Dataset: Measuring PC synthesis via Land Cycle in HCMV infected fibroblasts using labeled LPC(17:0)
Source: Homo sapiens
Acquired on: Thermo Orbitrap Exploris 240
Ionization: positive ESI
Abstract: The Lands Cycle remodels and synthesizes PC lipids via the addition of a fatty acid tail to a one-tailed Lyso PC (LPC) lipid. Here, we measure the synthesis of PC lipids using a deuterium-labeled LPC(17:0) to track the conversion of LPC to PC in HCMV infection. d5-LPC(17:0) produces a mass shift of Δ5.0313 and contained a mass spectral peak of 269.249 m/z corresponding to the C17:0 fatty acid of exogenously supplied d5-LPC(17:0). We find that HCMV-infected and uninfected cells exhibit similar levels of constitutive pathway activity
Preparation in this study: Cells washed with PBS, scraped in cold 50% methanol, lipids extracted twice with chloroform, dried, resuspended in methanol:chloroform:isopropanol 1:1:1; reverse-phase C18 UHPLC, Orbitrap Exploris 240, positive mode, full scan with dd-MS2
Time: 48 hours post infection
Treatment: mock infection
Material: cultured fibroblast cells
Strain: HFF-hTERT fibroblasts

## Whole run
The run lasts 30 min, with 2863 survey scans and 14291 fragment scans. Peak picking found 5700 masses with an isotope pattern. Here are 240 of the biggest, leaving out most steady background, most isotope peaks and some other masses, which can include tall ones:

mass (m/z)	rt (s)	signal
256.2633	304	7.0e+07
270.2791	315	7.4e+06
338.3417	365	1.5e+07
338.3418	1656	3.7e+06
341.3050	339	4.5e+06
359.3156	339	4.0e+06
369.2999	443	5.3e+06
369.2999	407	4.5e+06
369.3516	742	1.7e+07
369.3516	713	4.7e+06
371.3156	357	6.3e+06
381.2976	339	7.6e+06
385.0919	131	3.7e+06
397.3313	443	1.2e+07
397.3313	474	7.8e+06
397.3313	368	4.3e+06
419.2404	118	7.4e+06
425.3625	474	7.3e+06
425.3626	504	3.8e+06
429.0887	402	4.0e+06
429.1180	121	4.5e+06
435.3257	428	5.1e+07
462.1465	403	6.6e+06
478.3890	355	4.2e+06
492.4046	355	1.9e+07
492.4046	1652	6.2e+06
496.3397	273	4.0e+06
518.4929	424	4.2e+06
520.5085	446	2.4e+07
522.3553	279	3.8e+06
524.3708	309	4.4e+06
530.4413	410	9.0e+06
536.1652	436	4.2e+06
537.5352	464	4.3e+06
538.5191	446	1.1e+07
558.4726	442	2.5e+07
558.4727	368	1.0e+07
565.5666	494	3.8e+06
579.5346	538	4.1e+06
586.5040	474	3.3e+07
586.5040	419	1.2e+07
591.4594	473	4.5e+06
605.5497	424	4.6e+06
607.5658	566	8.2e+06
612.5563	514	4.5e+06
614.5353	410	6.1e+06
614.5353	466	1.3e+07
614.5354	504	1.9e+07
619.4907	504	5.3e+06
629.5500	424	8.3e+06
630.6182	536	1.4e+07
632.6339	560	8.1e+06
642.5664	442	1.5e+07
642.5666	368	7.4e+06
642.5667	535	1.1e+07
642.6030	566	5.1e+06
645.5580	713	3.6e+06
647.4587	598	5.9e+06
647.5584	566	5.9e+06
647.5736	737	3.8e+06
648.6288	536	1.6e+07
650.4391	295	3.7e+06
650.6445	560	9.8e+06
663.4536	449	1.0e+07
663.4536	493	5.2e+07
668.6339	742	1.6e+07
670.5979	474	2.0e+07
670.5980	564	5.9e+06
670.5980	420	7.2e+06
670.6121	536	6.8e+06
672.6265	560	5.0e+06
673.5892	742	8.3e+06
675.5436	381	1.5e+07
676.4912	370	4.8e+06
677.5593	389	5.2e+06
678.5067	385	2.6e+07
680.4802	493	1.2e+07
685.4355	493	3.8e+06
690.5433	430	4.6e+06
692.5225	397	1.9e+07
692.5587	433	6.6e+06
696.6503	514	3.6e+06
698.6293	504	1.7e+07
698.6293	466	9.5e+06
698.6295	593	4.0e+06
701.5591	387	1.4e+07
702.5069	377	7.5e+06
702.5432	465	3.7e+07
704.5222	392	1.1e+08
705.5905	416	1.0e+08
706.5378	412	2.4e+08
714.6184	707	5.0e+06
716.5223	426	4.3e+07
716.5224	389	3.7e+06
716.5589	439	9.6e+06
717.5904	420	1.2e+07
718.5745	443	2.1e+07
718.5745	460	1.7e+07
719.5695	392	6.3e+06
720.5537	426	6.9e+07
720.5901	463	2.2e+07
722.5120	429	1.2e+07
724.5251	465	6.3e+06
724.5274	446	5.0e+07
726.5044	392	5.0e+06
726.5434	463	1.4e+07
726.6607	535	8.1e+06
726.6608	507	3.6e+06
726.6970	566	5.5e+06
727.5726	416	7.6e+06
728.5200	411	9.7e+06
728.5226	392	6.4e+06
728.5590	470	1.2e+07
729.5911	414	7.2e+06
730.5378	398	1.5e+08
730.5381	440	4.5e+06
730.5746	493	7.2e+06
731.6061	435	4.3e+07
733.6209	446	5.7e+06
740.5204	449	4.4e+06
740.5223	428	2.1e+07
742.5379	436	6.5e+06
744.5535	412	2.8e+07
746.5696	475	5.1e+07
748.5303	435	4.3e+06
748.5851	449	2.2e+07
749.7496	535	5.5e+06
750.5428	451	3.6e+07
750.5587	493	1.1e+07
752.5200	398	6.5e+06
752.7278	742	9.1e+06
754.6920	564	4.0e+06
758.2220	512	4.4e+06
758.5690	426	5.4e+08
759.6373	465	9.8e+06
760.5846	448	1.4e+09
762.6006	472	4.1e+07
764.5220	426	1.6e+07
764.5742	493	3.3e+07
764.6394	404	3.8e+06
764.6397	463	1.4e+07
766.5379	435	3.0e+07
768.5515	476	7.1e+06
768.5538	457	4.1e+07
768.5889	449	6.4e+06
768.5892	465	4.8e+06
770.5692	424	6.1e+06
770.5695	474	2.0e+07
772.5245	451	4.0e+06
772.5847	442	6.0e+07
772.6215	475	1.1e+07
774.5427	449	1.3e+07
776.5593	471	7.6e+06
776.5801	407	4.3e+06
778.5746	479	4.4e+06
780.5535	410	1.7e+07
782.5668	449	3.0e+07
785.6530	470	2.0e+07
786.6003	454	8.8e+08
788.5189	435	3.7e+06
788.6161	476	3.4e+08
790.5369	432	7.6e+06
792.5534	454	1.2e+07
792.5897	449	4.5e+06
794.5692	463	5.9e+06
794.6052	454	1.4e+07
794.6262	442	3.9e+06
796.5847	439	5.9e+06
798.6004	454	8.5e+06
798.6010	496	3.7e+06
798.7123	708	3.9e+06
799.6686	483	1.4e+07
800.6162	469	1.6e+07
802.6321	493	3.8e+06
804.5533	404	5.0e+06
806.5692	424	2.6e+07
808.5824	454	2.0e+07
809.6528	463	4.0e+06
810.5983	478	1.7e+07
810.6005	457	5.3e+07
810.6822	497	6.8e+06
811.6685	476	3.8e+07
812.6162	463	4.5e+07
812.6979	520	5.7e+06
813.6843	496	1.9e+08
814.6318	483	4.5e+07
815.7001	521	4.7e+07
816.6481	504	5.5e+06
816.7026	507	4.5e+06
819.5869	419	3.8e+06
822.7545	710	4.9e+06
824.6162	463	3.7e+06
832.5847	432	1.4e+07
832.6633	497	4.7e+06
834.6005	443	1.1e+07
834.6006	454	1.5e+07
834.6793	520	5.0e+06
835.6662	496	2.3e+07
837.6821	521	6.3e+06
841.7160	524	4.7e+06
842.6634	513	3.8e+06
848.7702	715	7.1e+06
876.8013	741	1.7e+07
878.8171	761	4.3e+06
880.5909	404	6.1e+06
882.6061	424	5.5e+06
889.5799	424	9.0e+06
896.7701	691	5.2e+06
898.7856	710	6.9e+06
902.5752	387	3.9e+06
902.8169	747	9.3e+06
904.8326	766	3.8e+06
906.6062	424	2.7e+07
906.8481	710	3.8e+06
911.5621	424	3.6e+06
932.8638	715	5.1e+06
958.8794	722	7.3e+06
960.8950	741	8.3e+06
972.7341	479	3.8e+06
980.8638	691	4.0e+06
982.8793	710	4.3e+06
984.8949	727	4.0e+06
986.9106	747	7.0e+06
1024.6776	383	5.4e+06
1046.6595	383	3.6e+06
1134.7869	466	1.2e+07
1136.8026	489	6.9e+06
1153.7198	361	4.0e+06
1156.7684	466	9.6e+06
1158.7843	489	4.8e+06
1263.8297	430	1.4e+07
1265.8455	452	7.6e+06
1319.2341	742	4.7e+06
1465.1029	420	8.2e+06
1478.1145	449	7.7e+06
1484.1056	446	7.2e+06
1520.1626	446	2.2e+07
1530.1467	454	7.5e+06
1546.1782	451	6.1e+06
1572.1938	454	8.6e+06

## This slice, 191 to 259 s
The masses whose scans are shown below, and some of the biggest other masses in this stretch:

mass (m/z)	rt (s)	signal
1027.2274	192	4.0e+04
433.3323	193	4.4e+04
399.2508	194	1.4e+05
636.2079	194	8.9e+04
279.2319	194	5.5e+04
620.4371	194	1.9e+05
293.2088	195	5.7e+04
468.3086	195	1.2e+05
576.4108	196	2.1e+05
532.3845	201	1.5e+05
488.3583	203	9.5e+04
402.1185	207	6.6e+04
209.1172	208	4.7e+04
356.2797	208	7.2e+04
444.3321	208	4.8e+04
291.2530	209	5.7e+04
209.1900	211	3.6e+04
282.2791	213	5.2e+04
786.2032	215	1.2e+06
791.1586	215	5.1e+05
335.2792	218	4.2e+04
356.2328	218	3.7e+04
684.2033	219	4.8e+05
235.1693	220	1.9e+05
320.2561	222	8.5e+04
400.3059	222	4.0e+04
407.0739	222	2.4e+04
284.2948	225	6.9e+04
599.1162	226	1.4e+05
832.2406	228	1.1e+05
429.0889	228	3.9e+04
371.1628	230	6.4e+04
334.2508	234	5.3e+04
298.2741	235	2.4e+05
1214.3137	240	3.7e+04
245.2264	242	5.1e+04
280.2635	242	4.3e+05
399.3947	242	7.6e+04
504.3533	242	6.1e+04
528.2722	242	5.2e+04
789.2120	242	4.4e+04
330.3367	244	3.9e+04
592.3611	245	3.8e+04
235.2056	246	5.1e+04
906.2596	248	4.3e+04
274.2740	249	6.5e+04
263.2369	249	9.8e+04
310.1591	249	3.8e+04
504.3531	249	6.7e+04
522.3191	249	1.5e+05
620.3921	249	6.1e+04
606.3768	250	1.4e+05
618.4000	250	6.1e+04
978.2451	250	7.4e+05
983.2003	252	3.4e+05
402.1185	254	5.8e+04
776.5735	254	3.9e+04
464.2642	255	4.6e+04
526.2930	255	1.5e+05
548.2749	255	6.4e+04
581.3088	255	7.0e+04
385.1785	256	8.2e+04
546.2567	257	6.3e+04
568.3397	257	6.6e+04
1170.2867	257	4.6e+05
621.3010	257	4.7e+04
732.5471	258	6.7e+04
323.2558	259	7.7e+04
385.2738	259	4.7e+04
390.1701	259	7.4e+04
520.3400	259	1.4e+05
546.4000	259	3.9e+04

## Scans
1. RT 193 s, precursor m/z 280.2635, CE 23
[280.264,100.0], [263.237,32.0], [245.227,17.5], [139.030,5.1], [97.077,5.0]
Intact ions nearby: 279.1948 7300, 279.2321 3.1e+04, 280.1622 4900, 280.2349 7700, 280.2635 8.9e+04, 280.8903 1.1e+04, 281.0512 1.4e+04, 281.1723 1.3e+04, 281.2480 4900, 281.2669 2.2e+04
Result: The ion is C18H34NO+.
Assigned peaks:
- 280.264 C18H34NO+ (precursor)
- 263.237 C18H31O+ (loss of NH3)
- 245.227 C18H29+ (loss of H2O + NH3)

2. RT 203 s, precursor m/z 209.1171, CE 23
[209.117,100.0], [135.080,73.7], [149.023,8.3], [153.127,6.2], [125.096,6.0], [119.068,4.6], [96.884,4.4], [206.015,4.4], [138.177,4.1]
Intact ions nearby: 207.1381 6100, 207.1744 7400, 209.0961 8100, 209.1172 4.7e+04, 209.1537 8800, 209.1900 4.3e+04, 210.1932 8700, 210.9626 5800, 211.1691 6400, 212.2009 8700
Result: The ion is C12H17O3+.
Assigned peaks:
- 209.117 C12H17O3+ (precursor)
- 153.127 C10H17O+ (loss of C2O2)
- 135.080 C9H11O+ (loss of C3H6O2)
- 125.096 C8H13O+ (loss of C4H4O2)

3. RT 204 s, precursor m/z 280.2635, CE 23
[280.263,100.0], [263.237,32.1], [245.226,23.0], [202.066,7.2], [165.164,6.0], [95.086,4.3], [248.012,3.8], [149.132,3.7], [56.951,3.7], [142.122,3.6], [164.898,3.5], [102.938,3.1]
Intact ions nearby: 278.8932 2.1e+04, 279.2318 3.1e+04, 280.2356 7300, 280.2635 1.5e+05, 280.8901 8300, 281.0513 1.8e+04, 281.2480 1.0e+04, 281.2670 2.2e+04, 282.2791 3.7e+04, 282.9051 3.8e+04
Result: The ion is C18H34NO+. Class: Fatty Acyls.
Assigned peaks:
- 280.263 C18H34NO+ (precursor)
- 263.237 C18H31O+ (loss of NH3)
- 245.226 C18H29+ (loss of H2O + NH3)
- 165.164 C12H21+
- 149.132 C11H17+
- 142.122 C8H16NO+
- 95.086 C7H11+

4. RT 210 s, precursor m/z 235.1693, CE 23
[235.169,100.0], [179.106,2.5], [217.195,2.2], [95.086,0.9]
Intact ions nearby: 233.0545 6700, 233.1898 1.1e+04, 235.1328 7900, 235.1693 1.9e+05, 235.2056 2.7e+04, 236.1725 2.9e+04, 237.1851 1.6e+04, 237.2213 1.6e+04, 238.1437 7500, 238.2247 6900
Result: The ion is C15H23O2+.
Assigned peaks:
- 235.169 C15H23O2+ (precursor)
- 179.106 C11H15O2+ (loss of C4H8)
- 95.086 C7H11+

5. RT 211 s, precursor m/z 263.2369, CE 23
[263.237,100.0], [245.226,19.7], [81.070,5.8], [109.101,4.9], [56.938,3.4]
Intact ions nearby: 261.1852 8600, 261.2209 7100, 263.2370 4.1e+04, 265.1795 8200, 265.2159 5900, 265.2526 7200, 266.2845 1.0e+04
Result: The ion is C18H31O+.
Assigned peaks:
- 263.237 C18H31O+ (precursor)
- 245.226 C18H29+ (loss of H2O)
- 109.101 C8H13+
- 81.070 C6H9+

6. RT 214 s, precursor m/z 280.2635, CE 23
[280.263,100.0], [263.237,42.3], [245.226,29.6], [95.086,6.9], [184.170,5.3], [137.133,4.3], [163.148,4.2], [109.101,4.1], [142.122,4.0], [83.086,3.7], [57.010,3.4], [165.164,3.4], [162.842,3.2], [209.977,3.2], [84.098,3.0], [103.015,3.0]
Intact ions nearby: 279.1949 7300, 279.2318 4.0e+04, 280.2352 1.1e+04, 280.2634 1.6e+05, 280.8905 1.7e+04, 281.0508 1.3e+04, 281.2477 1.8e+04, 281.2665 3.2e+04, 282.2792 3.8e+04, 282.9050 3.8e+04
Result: The ion is C18H34NO+. Class: Fatty Acyls.
Assigned peaks:
- 280.263 C18H34NO+ (precursor)
- 263.237 C18H31O+ (loss of NH3)
- 245.226 C18H29+ (loss of H2O + NH3)
- 184.170 C11H22NO+ (loss of C7H12)
- 165.164 C12H21+
- 163.148 C12H19+
- 142.122 C8H16NO+
- 137.133 C10H17+
- 109.101 C8H13+
- 95.086 C7H11+
- 83.086 C6H11+

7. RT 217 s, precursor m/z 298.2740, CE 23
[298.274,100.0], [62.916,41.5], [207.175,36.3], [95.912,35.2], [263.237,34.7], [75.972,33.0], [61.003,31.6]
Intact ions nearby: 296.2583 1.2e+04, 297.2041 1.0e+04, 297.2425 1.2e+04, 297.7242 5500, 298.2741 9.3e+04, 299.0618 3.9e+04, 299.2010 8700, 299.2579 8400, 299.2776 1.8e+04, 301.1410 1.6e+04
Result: Best ion formula, uncertain: C18H36NO2+. Some main peaks are unassigned, so the spectrum may be mixed.

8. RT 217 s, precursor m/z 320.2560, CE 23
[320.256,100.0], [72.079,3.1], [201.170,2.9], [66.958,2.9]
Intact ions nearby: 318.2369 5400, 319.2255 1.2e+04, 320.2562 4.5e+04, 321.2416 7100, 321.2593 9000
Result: The ion is C18H35NNaO2+. Another ion of the same compound would help confirm this.

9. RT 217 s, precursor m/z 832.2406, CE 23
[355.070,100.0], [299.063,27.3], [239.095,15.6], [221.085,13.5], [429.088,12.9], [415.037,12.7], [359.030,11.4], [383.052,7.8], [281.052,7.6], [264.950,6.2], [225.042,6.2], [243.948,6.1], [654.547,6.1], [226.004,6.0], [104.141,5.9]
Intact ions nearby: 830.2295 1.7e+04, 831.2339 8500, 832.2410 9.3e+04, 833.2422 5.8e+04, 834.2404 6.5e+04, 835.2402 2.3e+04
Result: Reads as siloxane background ion.

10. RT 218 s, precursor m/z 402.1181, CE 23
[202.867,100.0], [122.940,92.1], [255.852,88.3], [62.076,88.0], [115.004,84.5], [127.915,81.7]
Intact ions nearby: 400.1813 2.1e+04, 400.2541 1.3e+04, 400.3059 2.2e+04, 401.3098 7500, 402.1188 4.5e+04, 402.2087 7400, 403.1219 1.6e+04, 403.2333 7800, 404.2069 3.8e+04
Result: Best ion formula, uncertain: C20H20NO8+. Another ion of the same compound would help confirm this. Some main peaks are unassigned, so the spectrum may be mixed.

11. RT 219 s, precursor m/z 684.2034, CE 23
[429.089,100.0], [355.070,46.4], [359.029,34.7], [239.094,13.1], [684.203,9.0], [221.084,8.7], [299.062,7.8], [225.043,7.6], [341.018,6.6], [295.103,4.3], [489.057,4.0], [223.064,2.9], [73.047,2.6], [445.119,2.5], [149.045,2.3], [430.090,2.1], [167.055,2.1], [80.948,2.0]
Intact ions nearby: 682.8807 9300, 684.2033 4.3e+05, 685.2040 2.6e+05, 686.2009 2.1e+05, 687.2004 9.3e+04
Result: Reads as siloxane background ion.

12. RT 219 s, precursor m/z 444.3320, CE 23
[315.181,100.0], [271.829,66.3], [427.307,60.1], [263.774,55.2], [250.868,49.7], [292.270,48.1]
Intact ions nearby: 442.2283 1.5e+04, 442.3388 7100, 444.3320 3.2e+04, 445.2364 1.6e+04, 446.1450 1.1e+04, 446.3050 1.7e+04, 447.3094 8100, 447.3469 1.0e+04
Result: Likely formula C24H42O6 ([M+NH4]+, ion C24H46NO6+).

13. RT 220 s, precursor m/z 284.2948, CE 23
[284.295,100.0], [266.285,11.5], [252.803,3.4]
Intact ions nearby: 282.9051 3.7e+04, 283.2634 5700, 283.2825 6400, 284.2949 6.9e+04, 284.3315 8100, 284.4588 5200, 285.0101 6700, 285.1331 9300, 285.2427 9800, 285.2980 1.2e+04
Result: The ion is C18H38NO+. This scan alone may not settle the call.
Assigned peaks:
- 284.295 C18H38NO+ (precursor)
- 266.285 C18H36N+ (loss of H2O)

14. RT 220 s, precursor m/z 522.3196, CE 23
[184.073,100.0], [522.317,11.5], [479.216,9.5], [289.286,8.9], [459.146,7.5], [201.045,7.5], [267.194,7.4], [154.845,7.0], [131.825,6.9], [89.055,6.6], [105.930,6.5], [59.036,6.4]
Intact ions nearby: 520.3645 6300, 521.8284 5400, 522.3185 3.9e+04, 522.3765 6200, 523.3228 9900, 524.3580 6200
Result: Best ion formula, uncertain: C25H49NO8P+. Class: Glycerophospholipids. This scan alone may not settle the call.
Assigned peaks:
- 522.317 C25H49NO8P+ (precursor)
- 184.073 C5H15NO4P+

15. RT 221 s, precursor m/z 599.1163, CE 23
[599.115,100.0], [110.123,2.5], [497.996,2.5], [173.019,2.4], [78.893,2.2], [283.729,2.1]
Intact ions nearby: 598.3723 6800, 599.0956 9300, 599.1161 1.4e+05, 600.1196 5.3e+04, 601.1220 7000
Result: Best ion formula, uncertain: C30H24NaO12+. This scan alone may not settle the call.

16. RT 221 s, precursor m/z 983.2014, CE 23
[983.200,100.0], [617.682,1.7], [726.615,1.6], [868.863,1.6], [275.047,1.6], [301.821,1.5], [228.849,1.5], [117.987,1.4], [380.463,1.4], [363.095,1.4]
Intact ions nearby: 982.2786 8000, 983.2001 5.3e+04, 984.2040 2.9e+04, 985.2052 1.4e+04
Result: The ion is C50H40NaO20+. Another ion of the same compound would help confirm this.

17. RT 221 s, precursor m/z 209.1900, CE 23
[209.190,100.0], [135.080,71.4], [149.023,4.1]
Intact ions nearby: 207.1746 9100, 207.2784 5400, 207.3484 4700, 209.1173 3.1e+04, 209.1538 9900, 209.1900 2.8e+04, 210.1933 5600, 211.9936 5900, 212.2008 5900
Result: Best ion formula, uncertain: C14H25O+. This scan alone may not settle the call. The spectrum may be mixed.

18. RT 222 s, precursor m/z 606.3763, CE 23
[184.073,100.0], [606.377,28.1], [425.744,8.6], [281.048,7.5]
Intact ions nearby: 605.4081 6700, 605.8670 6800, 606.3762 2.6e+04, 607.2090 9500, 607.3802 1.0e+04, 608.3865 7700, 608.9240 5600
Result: Best ion formula, uncertain: C30H57NO9P+.
Assigned peaks:
- 606.377 C30H57NO9P+ (precursor)
- 184.073 C5H15NO4P+

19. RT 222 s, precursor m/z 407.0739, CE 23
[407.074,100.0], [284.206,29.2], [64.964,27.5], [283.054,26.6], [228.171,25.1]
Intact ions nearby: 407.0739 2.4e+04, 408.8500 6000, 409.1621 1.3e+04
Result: Best ion formula, uncertain: C20H16NaO8+. Another ion of the same compound would help confirm this. Some main peaks are unassigned, so the spectrum may be mixed.

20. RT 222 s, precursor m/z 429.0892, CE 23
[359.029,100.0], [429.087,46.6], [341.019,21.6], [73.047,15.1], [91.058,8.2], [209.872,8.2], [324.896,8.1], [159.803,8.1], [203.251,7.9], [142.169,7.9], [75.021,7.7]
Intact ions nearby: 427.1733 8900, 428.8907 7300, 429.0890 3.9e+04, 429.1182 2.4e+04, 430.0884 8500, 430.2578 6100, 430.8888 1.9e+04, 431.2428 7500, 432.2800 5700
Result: Reads as siloxane background ion.

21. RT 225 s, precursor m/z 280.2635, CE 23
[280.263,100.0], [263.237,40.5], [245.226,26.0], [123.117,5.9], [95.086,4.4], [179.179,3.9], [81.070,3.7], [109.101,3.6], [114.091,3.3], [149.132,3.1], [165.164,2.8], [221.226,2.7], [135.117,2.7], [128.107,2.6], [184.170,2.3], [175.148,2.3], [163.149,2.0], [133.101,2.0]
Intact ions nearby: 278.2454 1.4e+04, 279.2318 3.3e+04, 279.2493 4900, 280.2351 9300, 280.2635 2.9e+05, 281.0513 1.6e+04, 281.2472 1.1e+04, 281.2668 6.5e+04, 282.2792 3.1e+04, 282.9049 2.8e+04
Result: The ion is C18H34NO+.
Assigned peaks:
- 280.263 C18H34NO+ (precursor)
- 263.237 C18H31O+ (loss of NH3)
- 245.226 C18H29+ (loss of H2O + NH3)
- 221.226 C16H29+ (loss of C2H5NO)
- 184.170 C11H22NO+ (loss of C7H12)
- 179.179 C13H23+
- 165.164 C12H21+
- 163.149 C12H19+
- 149.132 C11H17+
- 135.117 C10H15+
- 133.101 C10H13+
- 128.107 C7H14NO+
- 123.117 C9H15+
- 114.091 C6H12NO+
- 109.101 C8H13+
- 95.086 C7H11+
- 81.070 C6H9+

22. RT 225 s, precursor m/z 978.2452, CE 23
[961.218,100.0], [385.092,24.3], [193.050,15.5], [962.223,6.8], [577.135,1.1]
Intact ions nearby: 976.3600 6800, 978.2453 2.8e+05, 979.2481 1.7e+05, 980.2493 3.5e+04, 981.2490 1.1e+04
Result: Likely O=C1OCCOC(=O)c2ccc(cc2)C(=O)OCCOC(=O)c2ccc(cc2)C(=O)OCCOC(=O)c2ccc(cc2)C(=O)OCCOC(=O)c2ccc(cc2)C(=O)OCCOC(=O)c2ccc1cc2 (C50H40O20, [M+NH4]+).
Candidates for C50H40O20 [M+NH4]+, with the chance of each:
- O=C1OCCOC(=O)c2ccc(cc2)C(=O)OCCOC(=O)c2ccc(cc2)C(=O)OCCOC(=O)c2ccc(cc2)C(=O)OCCOC(=O)c2ccc(cc2)C(=O)OCCOC(=O)c2ccc1cc2 80%
- not listed 20%
Assigned peaks:
- 961.218 C50H41O20+ (loss of NH3)
- 385.092 C20H17O8+
- 193.050 C10H9O4+

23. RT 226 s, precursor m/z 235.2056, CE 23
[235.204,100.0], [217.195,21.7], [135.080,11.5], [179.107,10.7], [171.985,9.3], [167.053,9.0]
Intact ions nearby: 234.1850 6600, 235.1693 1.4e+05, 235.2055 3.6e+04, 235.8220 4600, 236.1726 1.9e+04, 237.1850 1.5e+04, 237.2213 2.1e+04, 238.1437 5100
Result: The ion is C16H27O+.
Assigned peaks:
- 235.204 C16H27O+ (precursor)
- 217.195 C16H25+ (loss of H2O)
- 135.080 C9H11O+

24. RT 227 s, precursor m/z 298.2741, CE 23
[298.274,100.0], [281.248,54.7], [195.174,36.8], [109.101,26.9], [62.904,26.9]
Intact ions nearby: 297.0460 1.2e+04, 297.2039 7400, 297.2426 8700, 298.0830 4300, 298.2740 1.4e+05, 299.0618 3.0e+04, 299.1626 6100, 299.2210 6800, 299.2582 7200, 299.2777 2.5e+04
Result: The ion is C18H36NO2+.
Assigned peaks:
- 298.274 C18H36NO2+ (precursor)
- 281.248 C18H33O2+ (loss of NH3)
- 195.174 C13H23O+
- 109.101 C8H13+

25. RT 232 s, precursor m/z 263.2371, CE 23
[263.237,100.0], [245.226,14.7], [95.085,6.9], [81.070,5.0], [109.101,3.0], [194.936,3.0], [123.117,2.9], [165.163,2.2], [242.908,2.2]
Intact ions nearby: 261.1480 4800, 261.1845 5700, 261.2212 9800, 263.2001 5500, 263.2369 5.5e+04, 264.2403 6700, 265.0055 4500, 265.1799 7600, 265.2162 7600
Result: The ion is C18H31O+.
Assigned peaks:
- 263.237 C18H31O+ (precursor)
- 245.226 C18H29+ (loss of H2O)
- 165.163 C12H21+ (loss of C6H10O)
- 123.117 C9H15+
- 109.101 C8H13+
- 95.085 C7H11+
- 81.070 C6H9+

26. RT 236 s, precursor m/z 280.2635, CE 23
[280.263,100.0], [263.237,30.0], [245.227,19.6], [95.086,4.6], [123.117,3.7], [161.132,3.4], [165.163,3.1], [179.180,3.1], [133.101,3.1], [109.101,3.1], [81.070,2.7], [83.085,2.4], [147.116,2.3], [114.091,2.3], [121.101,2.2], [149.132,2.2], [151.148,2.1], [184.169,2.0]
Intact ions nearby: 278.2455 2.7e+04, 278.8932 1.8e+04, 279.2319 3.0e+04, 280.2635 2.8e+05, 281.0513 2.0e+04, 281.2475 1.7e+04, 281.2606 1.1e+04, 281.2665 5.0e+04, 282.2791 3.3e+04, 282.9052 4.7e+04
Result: The ion is C18H34NO+.
Assigned peaks:
- 280.263 C18H34NO+ (precursor)
- 263.237 C18H31O+ (loss of NH3)
- 245.227 C18H29+ (loss of H2O + NH3)
- 184.169 C11H22NO+ (loss of C7H12)
- 179.180 C13H23+
- 165.163 C12H21+
- 151.148 C11H19+
- 149.132 C11H17+
- 147.116 C11H15+
- 133.101 C10H13+
- 123.117 C9H15+
- 121.101 C9H13+
- 114.091 C6H12NO+
- 109.101 C8H13+
- 95.086 C7H11+
- 83.085 C6H11+
- 81.070 C6H9+

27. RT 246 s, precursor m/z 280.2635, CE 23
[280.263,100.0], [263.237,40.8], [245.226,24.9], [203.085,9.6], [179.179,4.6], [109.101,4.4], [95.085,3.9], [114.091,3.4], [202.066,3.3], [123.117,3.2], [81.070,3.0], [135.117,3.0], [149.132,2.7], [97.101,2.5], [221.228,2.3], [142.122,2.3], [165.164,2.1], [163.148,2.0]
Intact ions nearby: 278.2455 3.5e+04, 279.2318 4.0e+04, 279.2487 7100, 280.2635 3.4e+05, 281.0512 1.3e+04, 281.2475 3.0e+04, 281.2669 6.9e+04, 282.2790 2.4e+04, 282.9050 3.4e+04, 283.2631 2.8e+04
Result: The ion is C18H34NO+.
Assigned peaks:
- 280.263 C18H34NO+ (precursor)
- 263.237 C18H31O+ (loss of NH3)
- 245.226 C18H29+ (loss of H2O + NH3)
- 179.179 C13H23+
- 165.164 C12H21+
- 163.148 C12H19+
- 149.132 C11H17+
- 142.122 C8H16NO+
- 135.117 C10H15+
- 123.117 C9H15+
- 114.091 C6H12NO+
- 109.101 C8H13+
- 97.101 C7H13+
- 95.085 C7H11+
- 81.070 C6H9+

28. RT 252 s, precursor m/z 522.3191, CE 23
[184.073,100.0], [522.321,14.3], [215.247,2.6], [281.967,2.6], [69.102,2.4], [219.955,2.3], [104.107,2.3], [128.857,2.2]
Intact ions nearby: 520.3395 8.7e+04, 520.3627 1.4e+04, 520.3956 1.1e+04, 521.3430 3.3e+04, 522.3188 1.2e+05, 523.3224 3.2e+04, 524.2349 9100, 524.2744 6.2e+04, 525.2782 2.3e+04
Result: The ion is C25H49NO8P+. Class: Glycerophospholipids.
Assigned peaks:
- 522.321 C25H49NO8P+ (precursor)
- 184.073 C5H15NO4P+

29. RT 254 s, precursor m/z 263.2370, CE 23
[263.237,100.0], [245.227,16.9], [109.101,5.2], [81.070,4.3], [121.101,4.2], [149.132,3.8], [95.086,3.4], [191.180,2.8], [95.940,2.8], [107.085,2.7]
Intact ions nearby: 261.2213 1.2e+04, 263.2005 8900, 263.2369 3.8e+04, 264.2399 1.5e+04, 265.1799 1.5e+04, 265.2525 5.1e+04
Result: The ion is C18H31O+.
Assigned peaks:
- 263.237 C18H31O+ (precursor)
- 245.227 C18H29+ (loss of H2O)
- 191.180 C14H23+ (loss of C4H8O)
- 149.132 C11H17+
- 121.101 C9H13+
- 109.101 C8H13+
- 107.085 C8H11+
- 95.086 C7H11+
- 81.070 C6H9+

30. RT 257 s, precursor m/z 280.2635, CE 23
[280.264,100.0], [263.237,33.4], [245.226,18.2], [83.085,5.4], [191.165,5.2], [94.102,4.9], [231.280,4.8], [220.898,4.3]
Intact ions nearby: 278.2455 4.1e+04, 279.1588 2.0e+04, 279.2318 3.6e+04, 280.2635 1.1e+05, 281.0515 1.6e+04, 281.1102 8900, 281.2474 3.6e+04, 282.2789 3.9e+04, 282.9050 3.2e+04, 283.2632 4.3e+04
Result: The ion is C18H34NO+.
Assigned peaks:
- 280.264 C18H34NO+ (precursor)
- 263.237 C18H31O+ (loss of NH3)
- 245.226 C18H29+ (loss of H2O + NH3)
- 83.085 C6H11+

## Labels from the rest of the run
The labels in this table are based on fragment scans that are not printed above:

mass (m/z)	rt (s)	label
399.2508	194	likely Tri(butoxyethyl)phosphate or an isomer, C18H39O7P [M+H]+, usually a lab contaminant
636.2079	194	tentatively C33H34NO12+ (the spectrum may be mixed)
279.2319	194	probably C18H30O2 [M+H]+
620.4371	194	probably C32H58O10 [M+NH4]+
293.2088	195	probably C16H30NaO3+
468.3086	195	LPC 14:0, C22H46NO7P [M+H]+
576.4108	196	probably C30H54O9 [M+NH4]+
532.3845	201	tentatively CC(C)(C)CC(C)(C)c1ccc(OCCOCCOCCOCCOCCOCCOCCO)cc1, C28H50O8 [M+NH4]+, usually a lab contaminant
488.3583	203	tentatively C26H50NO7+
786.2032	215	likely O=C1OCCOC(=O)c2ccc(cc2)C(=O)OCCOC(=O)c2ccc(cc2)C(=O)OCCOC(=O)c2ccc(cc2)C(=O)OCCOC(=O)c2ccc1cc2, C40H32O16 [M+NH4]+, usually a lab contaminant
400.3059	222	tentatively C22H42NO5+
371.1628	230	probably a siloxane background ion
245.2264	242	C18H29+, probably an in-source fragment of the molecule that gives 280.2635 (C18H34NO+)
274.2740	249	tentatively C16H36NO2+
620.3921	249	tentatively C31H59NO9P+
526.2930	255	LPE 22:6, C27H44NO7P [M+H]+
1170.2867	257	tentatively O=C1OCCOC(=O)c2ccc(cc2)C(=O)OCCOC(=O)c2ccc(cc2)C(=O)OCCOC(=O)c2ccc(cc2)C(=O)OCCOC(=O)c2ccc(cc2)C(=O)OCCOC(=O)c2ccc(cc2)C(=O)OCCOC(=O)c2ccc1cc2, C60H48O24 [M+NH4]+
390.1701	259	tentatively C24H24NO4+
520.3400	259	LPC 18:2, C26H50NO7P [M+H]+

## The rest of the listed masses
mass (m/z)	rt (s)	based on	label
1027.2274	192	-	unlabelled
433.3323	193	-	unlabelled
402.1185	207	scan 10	tentatively C20H20NO8+ (the spectrum may be mixed)
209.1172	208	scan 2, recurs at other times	C12H17O3+ (perhaps background, or a peak's tail)
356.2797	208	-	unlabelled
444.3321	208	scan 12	probably C24H42O6 [M+NH4]+
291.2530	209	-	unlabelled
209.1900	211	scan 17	tentatively C14H25O+ (the spectrum may be mixed)
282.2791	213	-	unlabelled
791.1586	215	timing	probably [M+Na]+ of the molecule that gives 786.2032 (C40H32O16), usually a lab contaminant
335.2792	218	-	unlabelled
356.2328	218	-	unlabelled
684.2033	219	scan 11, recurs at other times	probably a siloxane background ion (perhaps background, or a peak's tail)
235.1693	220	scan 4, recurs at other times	C15H23O2+ (perhaps background, or a peak's tail)
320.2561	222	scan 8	probably C18H35NNaO2+
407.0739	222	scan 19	tentatively C20H16NaO8+ (the spectrum may be mixed)
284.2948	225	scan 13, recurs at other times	probably C18H38NO+ (perhaps background, or a peak's tail)
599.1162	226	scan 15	tentatively C30H24NaO12+
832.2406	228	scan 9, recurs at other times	probably a siloxane background ion (perhaps background, or a peak's tail)
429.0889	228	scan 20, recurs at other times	probably a siloxane background ion (perhaps background, or a peak's tail)
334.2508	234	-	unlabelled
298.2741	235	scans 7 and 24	tentatively C18H36NO2+ (the spectrum may be mixed)
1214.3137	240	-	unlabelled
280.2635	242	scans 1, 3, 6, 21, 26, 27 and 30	C18H34NO+
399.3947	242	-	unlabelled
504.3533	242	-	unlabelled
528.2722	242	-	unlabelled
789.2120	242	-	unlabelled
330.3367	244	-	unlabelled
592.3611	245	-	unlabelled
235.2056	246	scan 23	C16H27O+
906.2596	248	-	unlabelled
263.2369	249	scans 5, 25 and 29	C18H31O+
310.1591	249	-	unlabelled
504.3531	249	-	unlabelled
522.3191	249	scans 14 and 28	tentatively C25H49NO8P+
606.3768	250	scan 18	tentatively C30H57NO9P+
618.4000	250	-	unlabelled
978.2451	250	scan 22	likely O=C1OCCOC(=O)c2ccc(cc2)C(=O)OCCOC(=O)c2ccc(cc2)C(=O)OCCOC(=O)c2ccc(cc2)C(=O)OCCOC(=O)c2ccc(cc2)C(=O)OCCOC(=O)c2ccc1cc2, C50H40O20 [M+NH4]+, usually a lab contaminant
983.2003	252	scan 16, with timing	probably [M+Na]+ of the molecule that gives 978.2451 (C50H40O20), usually a lab contaminant
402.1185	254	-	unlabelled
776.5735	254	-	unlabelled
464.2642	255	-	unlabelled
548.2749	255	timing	probably [M+Na]+ of the molecule that gives 526.2930 (LPE 22:6)
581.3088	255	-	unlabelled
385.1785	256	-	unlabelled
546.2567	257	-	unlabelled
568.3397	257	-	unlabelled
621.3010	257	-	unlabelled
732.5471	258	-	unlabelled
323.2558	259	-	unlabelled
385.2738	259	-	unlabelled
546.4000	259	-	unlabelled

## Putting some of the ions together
- At 215 s, 2 masses probably come from one molecule, likely O=C1OCCOC(=O)c2ccc(cc2)C(=O)OCCOC(=O)c2ccc(cc2)C(=O)OCCOC(=O)c2ccc(cc2)C(=O)OCCOC(=O)c2ccc1cc2 (C40H32O16), usually a lab contaminant: 786.2032 [M+NH4]+ and 791.1586 [M+Na]+.
- At 250 s, 2 masses probably come from one molecule, likely O=C1OCCOC(=O)c2ccc(cc2)C(=O)OCCOC(=O)c2ccc(cc2)C(=O)OCCOC(=O)c2ccc(cc2)C(=O)OCCOC(=O)c2ccc(cc2)C(=O)OCCOC(=O)c2ccc1cc2 (C50H40O20), usually a lab contaminant: 978.2451 [M+NH4]+ and 983.2003 [M+Na]+.
- At 255 s, 2 masses probably come from one molecule, LPE 22:6 (C27H44NO7P): 526.2930 [M+H]+ and 548.2749 [M+Na]+.